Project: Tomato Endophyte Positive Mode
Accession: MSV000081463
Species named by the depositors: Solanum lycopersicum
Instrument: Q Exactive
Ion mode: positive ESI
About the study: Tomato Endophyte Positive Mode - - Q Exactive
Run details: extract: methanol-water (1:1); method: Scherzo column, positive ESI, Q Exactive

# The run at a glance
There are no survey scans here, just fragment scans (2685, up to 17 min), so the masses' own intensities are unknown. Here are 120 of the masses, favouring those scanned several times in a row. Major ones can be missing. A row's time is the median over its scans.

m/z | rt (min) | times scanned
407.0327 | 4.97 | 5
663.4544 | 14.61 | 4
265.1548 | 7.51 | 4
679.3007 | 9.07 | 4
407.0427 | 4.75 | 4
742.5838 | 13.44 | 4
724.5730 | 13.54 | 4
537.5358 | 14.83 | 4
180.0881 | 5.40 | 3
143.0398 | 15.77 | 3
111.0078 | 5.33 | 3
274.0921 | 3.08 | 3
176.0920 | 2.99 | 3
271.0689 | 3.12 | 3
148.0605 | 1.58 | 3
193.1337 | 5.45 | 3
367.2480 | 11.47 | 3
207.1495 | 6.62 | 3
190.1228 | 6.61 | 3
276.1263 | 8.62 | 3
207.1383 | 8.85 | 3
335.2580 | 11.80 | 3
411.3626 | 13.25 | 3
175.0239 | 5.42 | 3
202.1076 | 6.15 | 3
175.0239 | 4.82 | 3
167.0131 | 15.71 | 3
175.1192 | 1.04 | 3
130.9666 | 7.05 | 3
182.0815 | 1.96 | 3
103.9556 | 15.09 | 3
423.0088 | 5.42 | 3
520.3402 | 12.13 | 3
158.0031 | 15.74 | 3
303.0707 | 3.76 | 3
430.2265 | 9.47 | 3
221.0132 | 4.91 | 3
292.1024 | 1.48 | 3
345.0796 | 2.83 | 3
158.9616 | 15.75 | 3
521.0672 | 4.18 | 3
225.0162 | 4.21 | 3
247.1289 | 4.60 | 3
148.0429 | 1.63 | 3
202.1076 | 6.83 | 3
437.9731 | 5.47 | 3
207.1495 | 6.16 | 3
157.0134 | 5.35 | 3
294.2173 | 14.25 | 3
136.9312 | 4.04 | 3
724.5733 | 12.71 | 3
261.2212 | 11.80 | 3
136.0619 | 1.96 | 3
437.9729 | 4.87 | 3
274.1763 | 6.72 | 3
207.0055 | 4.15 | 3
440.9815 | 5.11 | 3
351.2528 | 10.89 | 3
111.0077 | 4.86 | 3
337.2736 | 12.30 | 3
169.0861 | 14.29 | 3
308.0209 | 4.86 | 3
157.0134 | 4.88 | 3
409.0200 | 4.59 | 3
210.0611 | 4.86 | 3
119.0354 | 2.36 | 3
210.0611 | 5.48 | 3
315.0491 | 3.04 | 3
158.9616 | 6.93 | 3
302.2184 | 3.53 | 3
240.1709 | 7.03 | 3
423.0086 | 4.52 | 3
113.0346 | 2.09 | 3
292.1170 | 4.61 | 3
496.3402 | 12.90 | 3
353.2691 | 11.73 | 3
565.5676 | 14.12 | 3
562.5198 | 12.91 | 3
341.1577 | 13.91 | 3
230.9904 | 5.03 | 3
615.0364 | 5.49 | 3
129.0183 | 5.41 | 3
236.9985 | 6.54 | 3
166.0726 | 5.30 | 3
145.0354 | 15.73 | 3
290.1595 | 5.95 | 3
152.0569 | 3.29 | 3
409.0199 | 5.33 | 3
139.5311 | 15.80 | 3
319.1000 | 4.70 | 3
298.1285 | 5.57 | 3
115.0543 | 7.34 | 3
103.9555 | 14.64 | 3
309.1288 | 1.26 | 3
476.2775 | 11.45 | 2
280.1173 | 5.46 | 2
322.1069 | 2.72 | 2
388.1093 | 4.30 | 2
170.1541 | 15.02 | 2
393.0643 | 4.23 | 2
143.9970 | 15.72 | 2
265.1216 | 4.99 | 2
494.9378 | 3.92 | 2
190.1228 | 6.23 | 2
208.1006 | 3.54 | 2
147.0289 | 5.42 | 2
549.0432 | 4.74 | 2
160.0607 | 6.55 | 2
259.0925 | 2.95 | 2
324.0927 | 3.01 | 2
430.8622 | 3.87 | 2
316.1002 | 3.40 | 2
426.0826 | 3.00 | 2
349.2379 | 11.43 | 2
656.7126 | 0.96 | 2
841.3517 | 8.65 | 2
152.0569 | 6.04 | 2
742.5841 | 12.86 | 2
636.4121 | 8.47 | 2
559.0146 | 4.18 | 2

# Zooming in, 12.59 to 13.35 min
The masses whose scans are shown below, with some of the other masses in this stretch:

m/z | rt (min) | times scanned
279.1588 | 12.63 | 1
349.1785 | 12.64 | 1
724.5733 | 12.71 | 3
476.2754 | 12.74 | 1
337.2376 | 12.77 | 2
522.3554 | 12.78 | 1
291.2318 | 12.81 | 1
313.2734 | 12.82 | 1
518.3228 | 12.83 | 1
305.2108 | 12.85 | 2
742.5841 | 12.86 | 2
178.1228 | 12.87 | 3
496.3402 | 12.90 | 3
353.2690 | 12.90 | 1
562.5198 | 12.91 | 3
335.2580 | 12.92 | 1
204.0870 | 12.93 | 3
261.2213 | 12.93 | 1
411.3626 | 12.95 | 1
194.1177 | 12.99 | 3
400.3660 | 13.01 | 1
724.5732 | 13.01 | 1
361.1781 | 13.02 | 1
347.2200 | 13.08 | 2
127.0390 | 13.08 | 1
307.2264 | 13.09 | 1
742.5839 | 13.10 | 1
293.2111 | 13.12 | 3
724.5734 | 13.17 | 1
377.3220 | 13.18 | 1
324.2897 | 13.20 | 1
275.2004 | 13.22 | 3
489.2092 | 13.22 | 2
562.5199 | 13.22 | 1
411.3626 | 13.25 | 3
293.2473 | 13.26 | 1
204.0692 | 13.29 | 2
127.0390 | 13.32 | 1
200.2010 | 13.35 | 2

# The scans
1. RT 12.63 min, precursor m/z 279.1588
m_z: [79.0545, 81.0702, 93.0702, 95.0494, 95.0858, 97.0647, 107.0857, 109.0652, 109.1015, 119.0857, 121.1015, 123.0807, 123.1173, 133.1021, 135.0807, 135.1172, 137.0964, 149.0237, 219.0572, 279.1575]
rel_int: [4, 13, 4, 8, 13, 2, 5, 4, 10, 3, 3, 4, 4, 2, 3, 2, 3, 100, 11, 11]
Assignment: Ion C16H23O4+, likely [M+H]+ of C16H22O4; structure open. (p = 0.86). Class: Benzene and substituted derivatives.
Peak formulas, by exact mass:
79.0545: C6H7+
81.0702: C6H9+
93.0702: C7H9+
95.0494: C6H7O+
95.0858: C7H11+
107.0857: C8H11+
109.1015: C8H13+
123.1173: C9H15+
149.0237: C8H5O3+
279.1575: precursor
Chance of each structure for C16H22O4 [M+H]+:
Dibutyl phthalate, CCCCOC(=O)c1ccccc1C(=O)OCCCC (20%)
Diisobutyl phthalate, CC(C)COC(=O)c1ccccc1C(=O)OCC(C)C (9%)
MEHP, CCCCC(CC)COC(=O)c1ccccc1C(=O)O (7%)
Octyl hydrogen phthalate, CCCCCCCCOC(=O)c1ccccc1C(=O)O (5%)
di-sec-butyl phthalate, CCC(C)OC(=O)c1ccccc1C(=O)OC(C)CC (3%)
something else (56%)

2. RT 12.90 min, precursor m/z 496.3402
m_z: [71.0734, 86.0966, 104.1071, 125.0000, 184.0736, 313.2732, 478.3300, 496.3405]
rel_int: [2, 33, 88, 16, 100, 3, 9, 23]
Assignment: Lipid: LPC 16:0 (C24H50NO7P, [M+H]+).
Peak formulas, by exact mass:
86.0966: C5H12N+
104.1071: C5H14NO+
125.0000: C2H6O4P+
184.0736: C5H15NO4P+
478.3300: C24H49NO6P+ loss of H2O
496.3405: precursor

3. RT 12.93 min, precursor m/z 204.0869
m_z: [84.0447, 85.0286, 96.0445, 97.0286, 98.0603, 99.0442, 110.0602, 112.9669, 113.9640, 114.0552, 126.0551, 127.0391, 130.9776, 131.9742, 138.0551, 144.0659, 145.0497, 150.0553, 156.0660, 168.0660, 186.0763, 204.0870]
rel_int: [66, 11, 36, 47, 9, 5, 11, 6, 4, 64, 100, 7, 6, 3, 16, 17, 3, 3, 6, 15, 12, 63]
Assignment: Ion formula C8H14NO5+; adduct and structure open. (p = 1.00). Class: Organooxygen compounds.
Peak formulas, by exact mass:
84.0447: C4H6NO+
85.0286: C4H5O2+
96.0445: C5H6NO+
97.0286: C5H5O2+
98.0603: C5H8NO+
99.0442: C5H7O2+
110.0602: C6H8NO+ loss of C2H6O4
114.0552: C5H8NO2+ loss of C3H6O3
126.0551: C6H8NO2+ loss of C2H6O3
127.0391: C6H7O3+ loss of C2H7NO2
138.0551: C7H8NO2+
144.0659: C6H10NO3+ loss of C2H4O2
156.0660: C7H10NO3+ loss of CH4O2
168.0660: C8H10NO3+ loss of 2 H2O
186.0763: C8H12NO4+ loss of H2O
204.0870: precursor

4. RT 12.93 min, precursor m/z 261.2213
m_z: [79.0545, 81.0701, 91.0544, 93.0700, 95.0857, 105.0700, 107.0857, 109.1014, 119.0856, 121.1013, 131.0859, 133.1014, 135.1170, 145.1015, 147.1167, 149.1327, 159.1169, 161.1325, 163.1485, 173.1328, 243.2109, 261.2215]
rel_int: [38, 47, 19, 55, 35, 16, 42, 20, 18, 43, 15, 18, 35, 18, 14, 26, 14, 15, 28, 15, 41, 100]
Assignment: Ion formula C18H29O+; adduct and structure open. (p = 1.00). Class: Fatty Acyls.
Peak formulas, by exact mass:
79.0545: C6H7+
81.0701: C6H9+
91.0544: C7H7+
93.0700: C7H9+
95.0857: C7H11+
105.0700: C8H9+
107.0857: C8H11+
109.1014: C8H13+
119.0856: C9H11+
121.1013: C9H13+
131.0859: C10H11+
133.1014: C10H13+
135.1170: C10H15+
145.1015: C11H13+
147.1167: C11H15+
149.1327: C11H17+
159.1169: C12H15+
161.1325: C12H17+
163.1485: C12H19+ loss of C6H10O
173.1328: C13H17+ loss of C5H12O
243.2109: C18H27+ loss of H2O
261.2215: precursor

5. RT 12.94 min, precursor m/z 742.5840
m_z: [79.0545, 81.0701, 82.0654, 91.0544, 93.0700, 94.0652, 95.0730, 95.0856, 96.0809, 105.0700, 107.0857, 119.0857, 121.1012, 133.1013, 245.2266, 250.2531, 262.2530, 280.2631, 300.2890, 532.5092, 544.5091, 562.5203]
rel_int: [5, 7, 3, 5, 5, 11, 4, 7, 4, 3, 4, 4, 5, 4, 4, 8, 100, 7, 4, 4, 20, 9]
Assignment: Ion C42H80NO9+, likely [M+H]+ of C42H79NO9; structure open. (p = 0.99). Class: Sphingolipids.
Peak formulas, by exact mass:
79.0545: C6H7+
81.0701: C6H9+
91.0544: C7H7+
93.0700: C7H9+
94.0652: C6H8N+
95.0856: C7H11+
119.0857: C9H11+
121.1012: C9H13+
250.2531: C17H32N+
262.2530: C18H32N+
280.2631: C18H34NO+
300.2890: C18H38NO2+
544.5091: C36H66NO2+
562.5203: C36H68NO3+

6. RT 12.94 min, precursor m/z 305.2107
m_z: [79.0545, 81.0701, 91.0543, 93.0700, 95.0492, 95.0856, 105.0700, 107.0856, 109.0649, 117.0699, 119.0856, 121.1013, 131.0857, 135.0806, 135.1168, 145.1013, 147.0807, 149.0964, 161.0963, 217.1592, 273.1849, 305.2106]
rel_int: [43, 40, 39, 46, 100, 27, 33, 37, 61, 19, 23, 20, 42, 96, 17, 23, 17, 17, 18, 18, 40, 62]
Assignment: Ion formula C19H29O3+; adduct and structure open. (p = 0.99).
Peak formulas, by exact mass:
79.0545: C6H7+
81.0701: C6H9+
91.0543: C7H7+
93.0700: C7H9+
95.0492: C6H7O+
95.0856: C7H11+
105.0700: C8H9+
107.0856: C8H11+
109.0649: C7H9O+
117.0699: C9H9+
119.0856: C9H11+
121.1013: C9H13+
131.0857: C10H11+
135.0806: C9H11O+
135.1168: C10H15+
145.1013: C11H13+
147.0807: C10H11O+
149.0964: C10H13O+
161.0963: C11H13O+
217.1592: C15H21O+ loss of C4H8O2
273.1849: C18H25O2+ loss of CH4O
305.2106: precursor
Chance of each structure for C19H28O3 [M+H]+:
CCC#CCC1C(=O)C=CC1CCCCCCCC(=O)OC (10%)
methyl 12-hexa-1,3-dienoxydodeca-6,9,11-trienoate, CCC=CC=COC=CC=CCC=CCCCCC(=O)OC (4%)
something else (86%)

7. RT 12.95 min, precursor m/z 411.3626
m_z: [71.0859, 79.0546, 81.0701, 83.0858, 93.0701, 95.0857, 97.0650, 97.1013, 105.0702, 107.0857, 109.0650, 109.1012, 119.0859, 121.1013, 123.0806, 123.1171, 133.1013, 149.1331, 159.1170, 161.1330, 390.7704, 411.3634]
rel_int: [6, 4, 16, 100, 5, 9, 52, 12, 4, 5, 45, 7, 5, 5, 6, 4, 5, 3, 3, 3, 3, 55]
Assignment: Ion C29H47O+, likely [M+H]+ of C29H46O; structure open. (p = 0.97). Class: Steroids and steroid derivatives.
Peak formulas, by exact mass:
71.0859: C5H11+
79.0546: C6H7+
81.0701: C6H9+
83.0858: C6H11+
93.0701: C7H9+
95.0857: C7H11+
97.0650: C6H9O+
97.1013: C7H13+
105.0702: C8H9+
107.0857: C8H11+
109.0650: C7H9O+
109.1012: C8H13+
119.0859: C9H11+
121.1013: C9H13+
123.0806: C8H11O+
133.1013: C10H13+
411.3634: precursor
Chance of each structure for C29H46O [M+H]+:
Stigmasta-4,22-dien-3-one, CCC(C=CC(C)C1CCC2C3CCC4=CC(=O)CCC4(C)C3CCC12C)C(C)C (49%)
C=C(C)C(C)(C)CCC(C)C1CCC2C3CCC4=CC(=O)CCC4(C)C3CCC12C (4%)
CCC(=CCC(C)C)C(C)C1CCC2C3CCC4=CC(=O)CCC4(C)C3CCC12C (4%)
something else (43%)

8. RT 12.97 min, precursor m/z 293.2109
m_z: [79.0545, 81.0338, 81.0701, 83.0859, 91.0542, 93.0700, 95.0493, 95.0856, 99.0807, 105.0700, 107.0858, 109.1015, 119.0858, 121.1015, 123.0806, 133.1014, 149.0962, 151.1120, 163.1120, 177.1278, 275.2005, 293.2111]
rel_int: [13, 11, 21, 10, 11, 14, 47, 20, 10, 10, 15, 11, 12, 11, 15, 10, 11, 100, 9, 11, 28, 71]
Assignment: Ion formula C18H29O3+; adduct and structure open. (p = 1.00).
Peak formulas, by exact mass:
79.0545: C6H7+
81.0338: C5H5O+
81.0701: C6H9+
83.0859: C6H11+
91.0542: C7H7+
93.0700: C7H9+
95.0493: C6H7O+
95.0856: C7H11+
99.0807: C6H11O+
105.0700: C8H9+
107.0858: C8H11+
109.1015: C8H13+
119.0858: C9H11+
121.1015: C9H13+
123.0806: C8H11O+
133.1014: C10H13+
149.0962: C10H13O+
151.1120: C10H15O+
163.1120: C11H15O+
177.1278: C12H17O+
275.2005: C18H27O2+ loss of H2O
293.2111: precursor

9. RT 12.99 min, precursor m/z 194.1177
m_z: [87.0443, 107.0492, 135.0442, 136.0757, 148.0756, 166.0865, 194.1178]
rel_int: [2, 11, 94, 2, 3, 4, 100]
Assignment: Ion formula C11H16NO2+; adduct and structure open. (p = 0.99).
Peak formulas, by exact mass:
107.0492: C7H7O+ loss of C4H9NO
135.0442: C8H7O2+ loss of C3H9N
166.0865: C9H12NO2+ loss of C2H4
194.1178: precursor

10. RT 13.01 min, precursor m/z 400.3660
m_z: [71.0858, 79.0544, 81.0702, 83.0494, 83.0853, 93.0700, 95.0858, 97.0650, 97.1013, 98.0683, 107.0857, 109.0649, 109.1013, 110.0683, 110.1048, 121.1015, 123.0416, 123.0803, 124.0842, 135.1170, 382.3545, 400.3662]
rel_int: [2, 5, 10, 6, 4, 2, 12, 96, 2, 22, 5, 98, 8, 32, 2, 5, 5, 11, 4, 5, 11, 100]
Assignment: [M+H]+ of C28H46O; best candidate, uncertain: campest-4-en-3-one, CC(C)C(C)CCC(C)C1CCC2C3CCC4=CC(=O)CCC4(C)C3CCC12C. The selected precursor is its M+1 isotope peak. (p = 0.52)

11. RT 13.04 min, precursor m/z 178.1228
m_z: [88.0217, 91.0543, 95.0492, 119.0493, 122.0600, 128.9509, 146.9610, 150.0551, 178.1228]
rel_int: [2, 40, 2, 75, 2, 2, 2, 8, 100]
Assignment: Ion formula C11H16NO+; adduct and structure open. (p = 1.00).
Peak formulas, by exact mass:
91.0543: C7H7+ loss of C4H9NO
119.0493: C8H7O+ loss of C3H9N
178.1228: precursor
Chance of each structure for C11H16NO [M]+:
[(E)-2-(4-hydroxyphenyl)ethenyl]-trimethylazanium, C[N+](C)(C)C=Cc1ccc(O)cc1 (12%)
trimethyl(phenacyl)azanium, C[N+](C)(C)CC(=O)c1ccccc1 (10%)
trimethyl-(4-methylbenzoyl)azanium, Cc1ccc(C(=O)[N+](C)(C)C)cc1 (6%)
(2-formylphenyl)methyl-trimethylazanium, C[N+](C)(C)Cc1ccccc1C=O (5%)
something else (67%)

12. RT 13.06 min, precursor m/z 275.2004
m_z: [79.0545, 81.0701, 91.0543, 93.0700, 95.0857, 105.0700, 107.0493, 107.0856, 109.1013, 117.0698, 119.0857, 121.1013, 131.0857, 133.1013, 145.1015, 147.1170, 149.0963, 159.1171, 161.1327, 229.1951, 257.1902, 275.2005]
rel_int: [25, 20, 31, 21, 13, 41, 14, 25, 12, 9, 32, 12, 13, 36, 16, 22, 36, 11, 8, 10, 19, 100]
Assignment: Ion formula C18H27O2+; adduct and structure open. (p = 1.00). Class: Fatty Acyls.
Peak formulas, by exact mass:
79.0545: C6H7+
81.0701: C6H9+
91.0543: C7H7+
93.0700: C7H9+
95.0857: C7H11+
105.0700: C8H9+
107.0493: C7H7O+
107.0856: C8H11+
109.1013: C8H13+
117.0698: C9H9+
119.0857: C9H11+
121.1013: C9H13+
131.0857: C10H11+
133.1013: C10H13+
145.1015: C11H13+
147.1170: C11H15+
149.0963: C10H13O+
159.1171: C12H15+
161.1327: C12H17+
229.1951: C17H25+ loss of CH2O2
257.1902: C18H25O+ loss of H2O
275.2005: precursor

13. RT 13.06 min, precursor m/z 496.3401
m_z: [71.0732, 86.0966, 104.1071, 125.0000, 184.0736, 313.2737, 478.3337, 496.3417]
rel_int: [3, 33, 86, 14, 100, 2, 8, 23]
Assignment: Level 3: LPC 16:0 | C24H50NO7P | [M+H]+. The spectrum gives chain length, not branching or attachment site.
Peak formulas, by exact mass:
86.0966: C5H12N+
104.1071: C5H14NO+
125.0000: C2H6O4P+
184.0736: C5H15NO4P+
496.3417: precursor

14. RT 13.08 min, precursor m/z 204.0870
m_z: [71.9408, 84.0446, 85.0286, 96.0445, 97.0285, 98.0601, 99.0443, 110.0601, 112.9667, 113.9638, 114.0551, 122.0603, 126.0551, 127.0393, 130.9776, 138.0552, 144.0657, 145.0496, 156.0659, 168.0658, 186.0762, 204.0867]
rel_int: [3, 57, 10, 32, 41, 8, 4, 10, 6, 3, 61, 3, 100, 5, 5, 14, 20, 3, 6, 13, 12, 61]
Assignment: Ion formula C8H14NO5+; adduct and structure open. (p = 1.00). Class: Organooxygen compounds.
Peak formulas, by exact mass:
84.0446: C4H6NO+
85.0286: C4H5O2+
96.0445: C5H6NO+
97.0285: C5H5O2+
98.0601: C5H8NO+
99.0443: C5H7O2+
110.0601: C6H8NO+ loss of C2H6O4
114.0551: C5H8NO2+ loss of C3H6O3
126.0551: C6H8NO2+ loss of C2H6O3
127.0393: C6H7O3+ loss of C2H7NO2
138.0552: C7H8NO2+
144.0657: C6H10NO3+ loss of C2H4O2
156.0659: C7H10NO3+ loss of CH4O2
168.0658: C8H10NO3+ loss of 2 H2O
186.0762: C8H12NO4+ loss of H2O
204.0867: precursor

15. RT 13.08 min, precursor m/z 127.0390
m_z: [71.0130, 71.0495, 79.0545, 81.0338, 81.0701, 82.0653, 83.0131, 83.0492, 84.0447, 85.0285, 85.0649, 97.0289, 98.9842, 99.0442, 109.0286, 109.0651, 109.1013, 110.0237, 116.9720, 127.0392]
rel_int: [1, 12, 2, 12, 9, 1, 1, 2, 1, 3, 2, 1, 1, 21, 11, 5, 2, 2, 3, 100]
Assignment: Ion formula C6H7O3+; adduct and structure open. (p = 1.00).
Peak formulas, by exact mass:
71.0495: C4H7O+ loss of C2O2
81.0338: C5H5O+ loss of CH2O2
83.0492: C5H7O+ loss of CO2
85.0285: C4H5O2+ loss of C2H2O
99.0442: C5H7O2+ loss of CO
109.0286: C6H5O2+ loss of H2O
127.0392: precursor

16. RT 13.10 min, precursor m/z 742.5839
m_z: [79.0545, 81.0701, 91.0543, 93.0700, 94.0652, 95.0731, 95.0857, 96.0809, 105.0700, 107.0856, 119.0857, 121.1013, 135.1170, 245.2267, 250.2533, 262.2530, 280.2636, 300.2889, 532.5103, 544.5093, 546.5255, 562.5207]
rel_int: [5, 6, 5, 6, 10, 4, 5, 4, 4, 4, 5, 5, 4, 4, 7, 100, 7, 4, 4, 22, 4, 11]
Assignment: Ion C42H80NO9+, likely [M+H]+ of C42H79NO9; structure open. (p = 0.99). Class: Sphingolipids.
Peak formulas, by exact mass:
79.0545: C6H7+
81.0701: C6H9+
91.0543: C7H7+
93.0700: C7H9+
94.0652: C6H8N+
95.0857: C7H11+
119.0857: C9H11+
121.1013: C9H13+
245.2267: C18H29+
250.2533: C17H32N+
262.2530: C18H32N+
280.2636: C18H34NO+
300.2889: C18H38NO2+
544.5093: C36H66NO2+
562.5207: C36H68NO3+

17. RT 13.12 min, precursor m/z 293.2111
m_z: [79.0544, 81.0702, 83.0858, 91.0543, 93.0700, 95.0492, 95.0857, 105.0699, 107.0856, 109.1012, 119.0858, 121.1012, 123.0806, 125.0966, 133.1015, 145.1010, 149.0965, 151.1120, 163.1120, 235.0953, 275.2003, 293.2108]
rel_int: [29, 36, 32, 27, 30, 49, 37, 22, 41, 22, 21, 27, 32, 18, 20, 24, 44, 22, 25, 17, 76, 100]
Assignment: Ion formula C18H29O3+; adduct and structure open. (p = 1.00).
Peak formulas, by exact mass:
79.0544: C6H7+
81.0702: C6H9+
83.0858: C6H11+
91.0543: C7H7+
93.0700: C7H9+
95.0492: C6H7O+
95.0857: C7H11+
105.0699: C8H9+
107.0856: C8H11+
109.1012: C8H13+
119.0858: C9H11+
121.1012: C9H13+
123.0806: C8H11O+
125.0966: C8H13O+
133.1015: C10H13+
145.1010: C11H13+
149.0965: C10H13O+
151.1120: C10H15O+
163.1120: C11H15O+
275.2003: C18H27O2+ loss of H2O
293.2108: precursor

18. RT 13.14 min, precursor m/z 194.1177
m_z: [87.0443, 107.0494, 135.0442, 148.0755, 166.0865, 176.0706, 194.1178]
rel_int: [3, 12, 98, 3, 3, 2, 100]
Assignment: Ion formula C11H16NO2+; adduct and structure open. (p = 1.00).
Peak formulas, by exact mass:
107.0494: C7H7O+ loss of C4H9NO
135.0442: C8H7O2+ loss of C3H9N
194.1178: precursor

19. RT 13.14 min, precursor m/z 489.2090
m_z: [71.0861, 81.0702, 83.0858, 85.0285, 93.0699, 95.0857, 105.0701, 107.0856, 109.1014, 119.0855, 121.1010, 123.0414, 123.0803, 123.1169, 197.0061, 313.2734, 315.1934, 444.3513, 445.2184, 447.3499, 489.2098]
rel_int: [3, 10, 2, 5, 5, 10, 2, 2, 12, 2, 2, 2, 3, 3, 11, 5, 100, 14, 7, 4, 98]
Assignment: Ion C24H34NaO9+, likely [M+Na]+ of C24H34O9; structure open. (p = 0.93).
Peak formulas, by exact mass:
81.0702: C6H9+
85.0285: C4H5O2+
93.0699: C7H9+
95.0857: C7H11+
109.1014: C8H13+
197.0061: C6H6NaO6+
315.1934: C18H28NaO3+
445.2184: C23H34NaO7+ loss of CO2
489.2098: precursor

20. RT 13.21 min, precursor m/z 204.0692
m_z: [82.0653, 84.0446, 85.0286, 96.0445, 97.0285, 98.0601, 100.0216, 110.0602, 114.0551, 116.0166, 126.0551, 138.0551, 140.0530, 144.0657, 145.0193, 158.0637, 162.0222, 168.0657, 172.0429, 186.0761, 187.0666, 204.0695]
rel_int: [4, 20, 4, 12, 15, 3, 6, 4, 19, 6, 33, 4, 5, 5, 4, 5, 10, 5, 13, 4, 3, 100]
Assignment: Ion formula C8H14NO3S+; adduct and structure open. (p = 0.95).
Peak formulas, by exact mass:
82.0653: C5H8N+
84.0446: C4H6NO+
85.0286: C4H5O2+
96.0445: C5H6NO+
97.0285: C5H5O2+
98.0601: C5H8NO+
100.0216: C4H6NS+
110.0602: C6H8NO+ loss of C2H6O2S
114.0551: C5H8NO2+ loss of C3H6OS
116.0166: C4H6NOS+ loss of C4H8O2
126.0551: C6H8NO2+ loss of C2H6OS
138.0551: C7H8NO2+
140.0530: C7H10NS+ loss of CH2O2 + H2O
144.0657: C6H10NO3+ loss of C2H4S
158.0637: C7H12NOS+ loss of CH2O2
162.0222: C5H8NO3S+ loss of C3H6
168.0657: C8H10NO3+
172.0429: C7H10NO2S+ loss of CH4O
204.0695: precursor

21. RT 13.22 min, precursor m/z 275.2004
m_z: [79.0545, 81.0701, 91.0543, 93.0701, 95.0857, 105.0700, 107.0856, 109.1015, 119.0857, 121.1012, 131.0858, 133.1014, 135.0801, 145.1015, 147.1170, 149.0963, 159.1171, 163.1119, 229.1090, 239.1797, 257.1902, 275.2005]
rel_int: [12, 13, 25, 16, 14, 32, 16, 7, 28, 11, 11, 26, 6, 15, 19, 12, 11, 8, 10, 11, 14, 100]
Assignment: Ion formula C18H27O2+; adduct and structure open. (p = 1.00). Class: Fatty Acyls.
Peak formulas, by exact mass:
79.0545: C6H7+
81.0701: C6H9+
91.0543: C7H7+
93.0701: C7H9+
95.0857: C7H11+
105.0700: C8H9+
107.0856: C8H11+
109.1015: C8H13+
119.0857: C9H11+
121.1012: C9H13+
131.0858: C10H11+
133.1014: C10H13+
135.0801: C9H11O+
145.1015: C11H13+
147.1170: C11H15+
149.0963: C10H13O+
159.1171: C12H15+
163.1119: C11H15O+
239.1797: C18H23+ loss of 2 H2O
257.1902: C18H25O+ loss of H2O
275.2005: precursor

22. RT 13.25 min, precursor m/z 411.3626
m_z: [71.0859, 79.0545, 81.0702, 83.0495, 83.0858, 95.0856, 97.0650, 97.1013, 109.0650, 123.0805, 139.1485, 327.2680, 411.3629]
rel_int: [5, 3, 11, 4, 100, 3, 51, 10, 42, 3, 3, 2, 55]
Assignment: Ion formula C29H47O+; adduct and structure open. (p = 1.00). Class: Steroids and steroid derivatives.
Peak formulas, by exact mass:
71.0859: C5H11+
81.0702: C6H9+
83.0495: C5H7O+
83.0858: C6H11+
97.0650: C6H9O+
97.1013: C7H13+
109.0650: C7H9O+
411.3629: precursor

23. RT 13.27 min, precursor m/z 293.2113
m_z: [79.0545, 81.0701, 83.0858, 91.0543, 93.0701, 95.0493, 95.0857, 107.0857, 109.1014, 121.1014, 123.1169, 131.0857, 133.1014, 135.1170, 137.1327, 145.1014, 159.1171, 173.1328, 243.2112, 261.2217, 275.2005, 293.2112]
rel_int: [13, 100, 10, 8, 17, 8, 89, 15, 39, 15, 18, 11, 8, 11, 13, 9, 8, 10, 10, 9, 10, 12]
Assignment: Ion formula C18H29O3+; adduct and structure open. (p = 1.00). Class: Fatty Acyls.
Peak formulas, by exact mass:
79.0545: C6H7+
81.0701: C6H9+
83.0858: C6H11+
91.0543: C7H7+
93.0701: C7H9+
95.0493: C6H7O+
95.0857: C7H11+
107.0857: C8H11+
109.1014: C8H13+
121.1014: C9H13+
123.1169: C9H15+
131.0857: C10H11+
133.1014: C10H13+
135.1170: C10H15+
137.1327: C10H17+
145.1014: C11H13+
159.1171: C12H15+
173.1328: C13H17+
275.2005: C18H27O2+ loss of H2O
293.2112: precursor

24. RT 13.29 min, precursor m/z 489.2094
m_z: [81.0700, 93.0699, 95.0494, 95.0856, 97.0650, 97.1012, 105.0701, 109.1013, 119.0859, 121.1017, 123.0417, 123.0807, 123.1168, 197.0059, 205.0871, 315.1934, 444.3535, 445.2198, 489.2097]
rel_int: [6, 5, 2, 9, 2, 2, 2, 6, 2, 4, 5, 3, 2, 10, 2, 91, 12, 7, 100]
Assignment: Ion C24H34NaO9+, likely [M+Na]+ of C24H34O9; structure open. (p = 0.94).
Peak formulas, by exact mass:
81.0700: C6H9+
93.0699: C7H9+
95.0856: C7H11+
109.1013: C8H13+
121.1017: C9H13+
123.0417: C5H8NaO2+
197.0059: C6H6NaO6+
315.1934: C18H28NaO3+
445.2198: C23H34NaO7+ loss of CO2
489.2097: precursor

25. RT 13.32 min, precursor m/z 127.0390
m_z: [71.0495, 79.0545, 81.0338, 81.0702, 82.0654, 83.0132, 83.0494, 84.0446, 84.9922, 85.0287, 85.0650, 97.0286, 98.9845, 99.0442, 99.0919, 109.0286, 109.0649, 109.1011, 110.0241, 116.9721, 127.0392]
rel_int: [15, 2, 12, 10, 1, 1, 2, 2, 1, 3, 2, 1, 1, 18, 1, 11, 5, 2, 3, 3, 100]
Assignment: Ion formula C6H7O3+; adduct and structure open. (p = 1.00).
Peak formulas, by exact mass:
71.0495: C4H7O+ loss of C2O2
81.0338: C5H5O+ loss of CH2O2
83.0132: C4H3O2+ loss of C2H4O
83.0494: C5H7O+ loss of CO2
85.0287: C4H5O2+ loss of C2H2O
97.0286: C5H5O2+ loss of CH2O
99.0442: C5H7O2+ loss of CO
109.0286: C6H5O2+ loss of H2O
127.0392: precursor

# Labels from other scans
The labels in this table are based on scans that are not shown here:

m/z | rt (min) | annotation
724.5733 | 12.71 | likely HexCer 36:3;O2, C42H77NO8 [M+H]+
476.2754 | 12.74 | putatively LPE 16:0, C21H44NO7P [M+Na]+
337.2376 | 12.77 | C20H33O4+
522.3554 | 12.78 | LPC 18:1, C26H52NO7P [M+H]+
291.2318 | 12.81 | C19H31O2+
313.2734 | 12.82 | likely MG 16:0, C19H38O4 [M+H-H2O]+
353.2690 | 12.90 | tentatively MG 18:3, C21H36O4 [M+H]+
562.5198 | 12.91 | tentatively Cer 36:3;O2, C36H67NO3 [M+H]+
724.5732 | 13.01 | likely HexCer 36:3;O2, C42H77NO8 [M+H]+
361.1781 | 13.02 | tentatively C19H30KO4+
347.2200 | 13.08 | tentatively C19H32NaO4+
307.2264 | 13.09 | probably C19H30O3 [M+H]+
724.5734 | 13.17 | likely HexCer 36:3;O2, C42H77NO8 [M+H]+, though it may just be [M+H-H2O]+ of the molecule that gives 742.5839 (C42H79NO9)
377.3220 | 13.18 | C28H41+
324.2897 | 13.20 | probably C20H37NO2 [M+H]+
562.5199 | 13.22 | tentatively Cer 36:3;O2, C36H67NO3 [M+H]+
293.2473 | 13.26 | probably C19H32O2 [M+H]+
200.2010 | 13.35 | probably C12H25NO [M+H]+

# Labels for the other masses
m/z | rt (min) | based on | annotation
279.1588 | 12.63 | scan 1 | probably C16H22O4 [M+H]+
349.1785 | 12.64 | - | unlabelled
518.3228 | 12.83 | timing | probably [M+Na]+ of the molecule that gives 496.3402 (LPC 16:0)
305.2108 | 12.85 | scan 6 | C19H29O3+
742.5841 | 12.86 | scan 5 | probably C42H79NO9 [M+H]+
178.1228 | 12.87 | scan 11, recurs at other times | C11H16NO+ (perhaps background, or a peak's tail)
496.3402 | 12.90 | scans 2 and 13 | LPC 16:0, C24H50NO7P [M+H]+
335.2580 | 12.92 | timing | probably [M+H-H2O]+ of the molecule that gives 353.2690 (tentatively MG 18:3)
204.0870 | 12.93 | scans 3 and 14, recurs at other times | C8H14NO5+ (perhaps background, or a peak's tail)
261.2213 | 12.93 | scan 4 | C18H29O+
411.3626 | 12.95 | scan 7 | probably C29H46O [M+H]+
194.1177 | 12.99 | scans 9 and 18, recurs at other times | C11H16NO2+ (perhaps background, or a peak's tail)
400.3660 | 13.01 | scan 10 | perhaps an isotope peak of C28H47O+
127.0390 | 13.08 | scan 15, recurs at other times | C6H7O3+ (perhaps background, or a peak's tail)
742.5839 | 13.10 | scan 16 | probably C42H79NO9 [M+H]+
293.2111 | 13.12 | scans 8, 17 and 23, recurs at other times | C18H29O3+ (perhaps background, or a peak's tail)
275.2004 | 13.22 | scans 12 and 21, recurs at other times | C18H27O2+ (perhaps background, or a peak's tail)
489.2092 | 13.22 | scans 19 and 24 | probably C24H34O9 [M+Na]+
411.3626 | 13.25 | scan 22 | C29H47O+
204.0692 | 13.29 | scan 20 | C8H14NO3S+
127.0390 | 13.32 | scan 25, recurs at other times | C6H7O3+ (perhaps background, or a peak's tail)

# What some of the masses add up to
- At 12.90 min, 2 masses probably come from one molecule, LPC 16:0 (C24H50NO7P): 496.3402 [M+H]+ and 518.3228 [M+Na]+.
- At 12.90 min, 2 masses probably come from one molecule, tentatively MG 18:3 (C21H36O4): 353.2690 [M+H]+ and 335.2580 [M+H-H2O]+.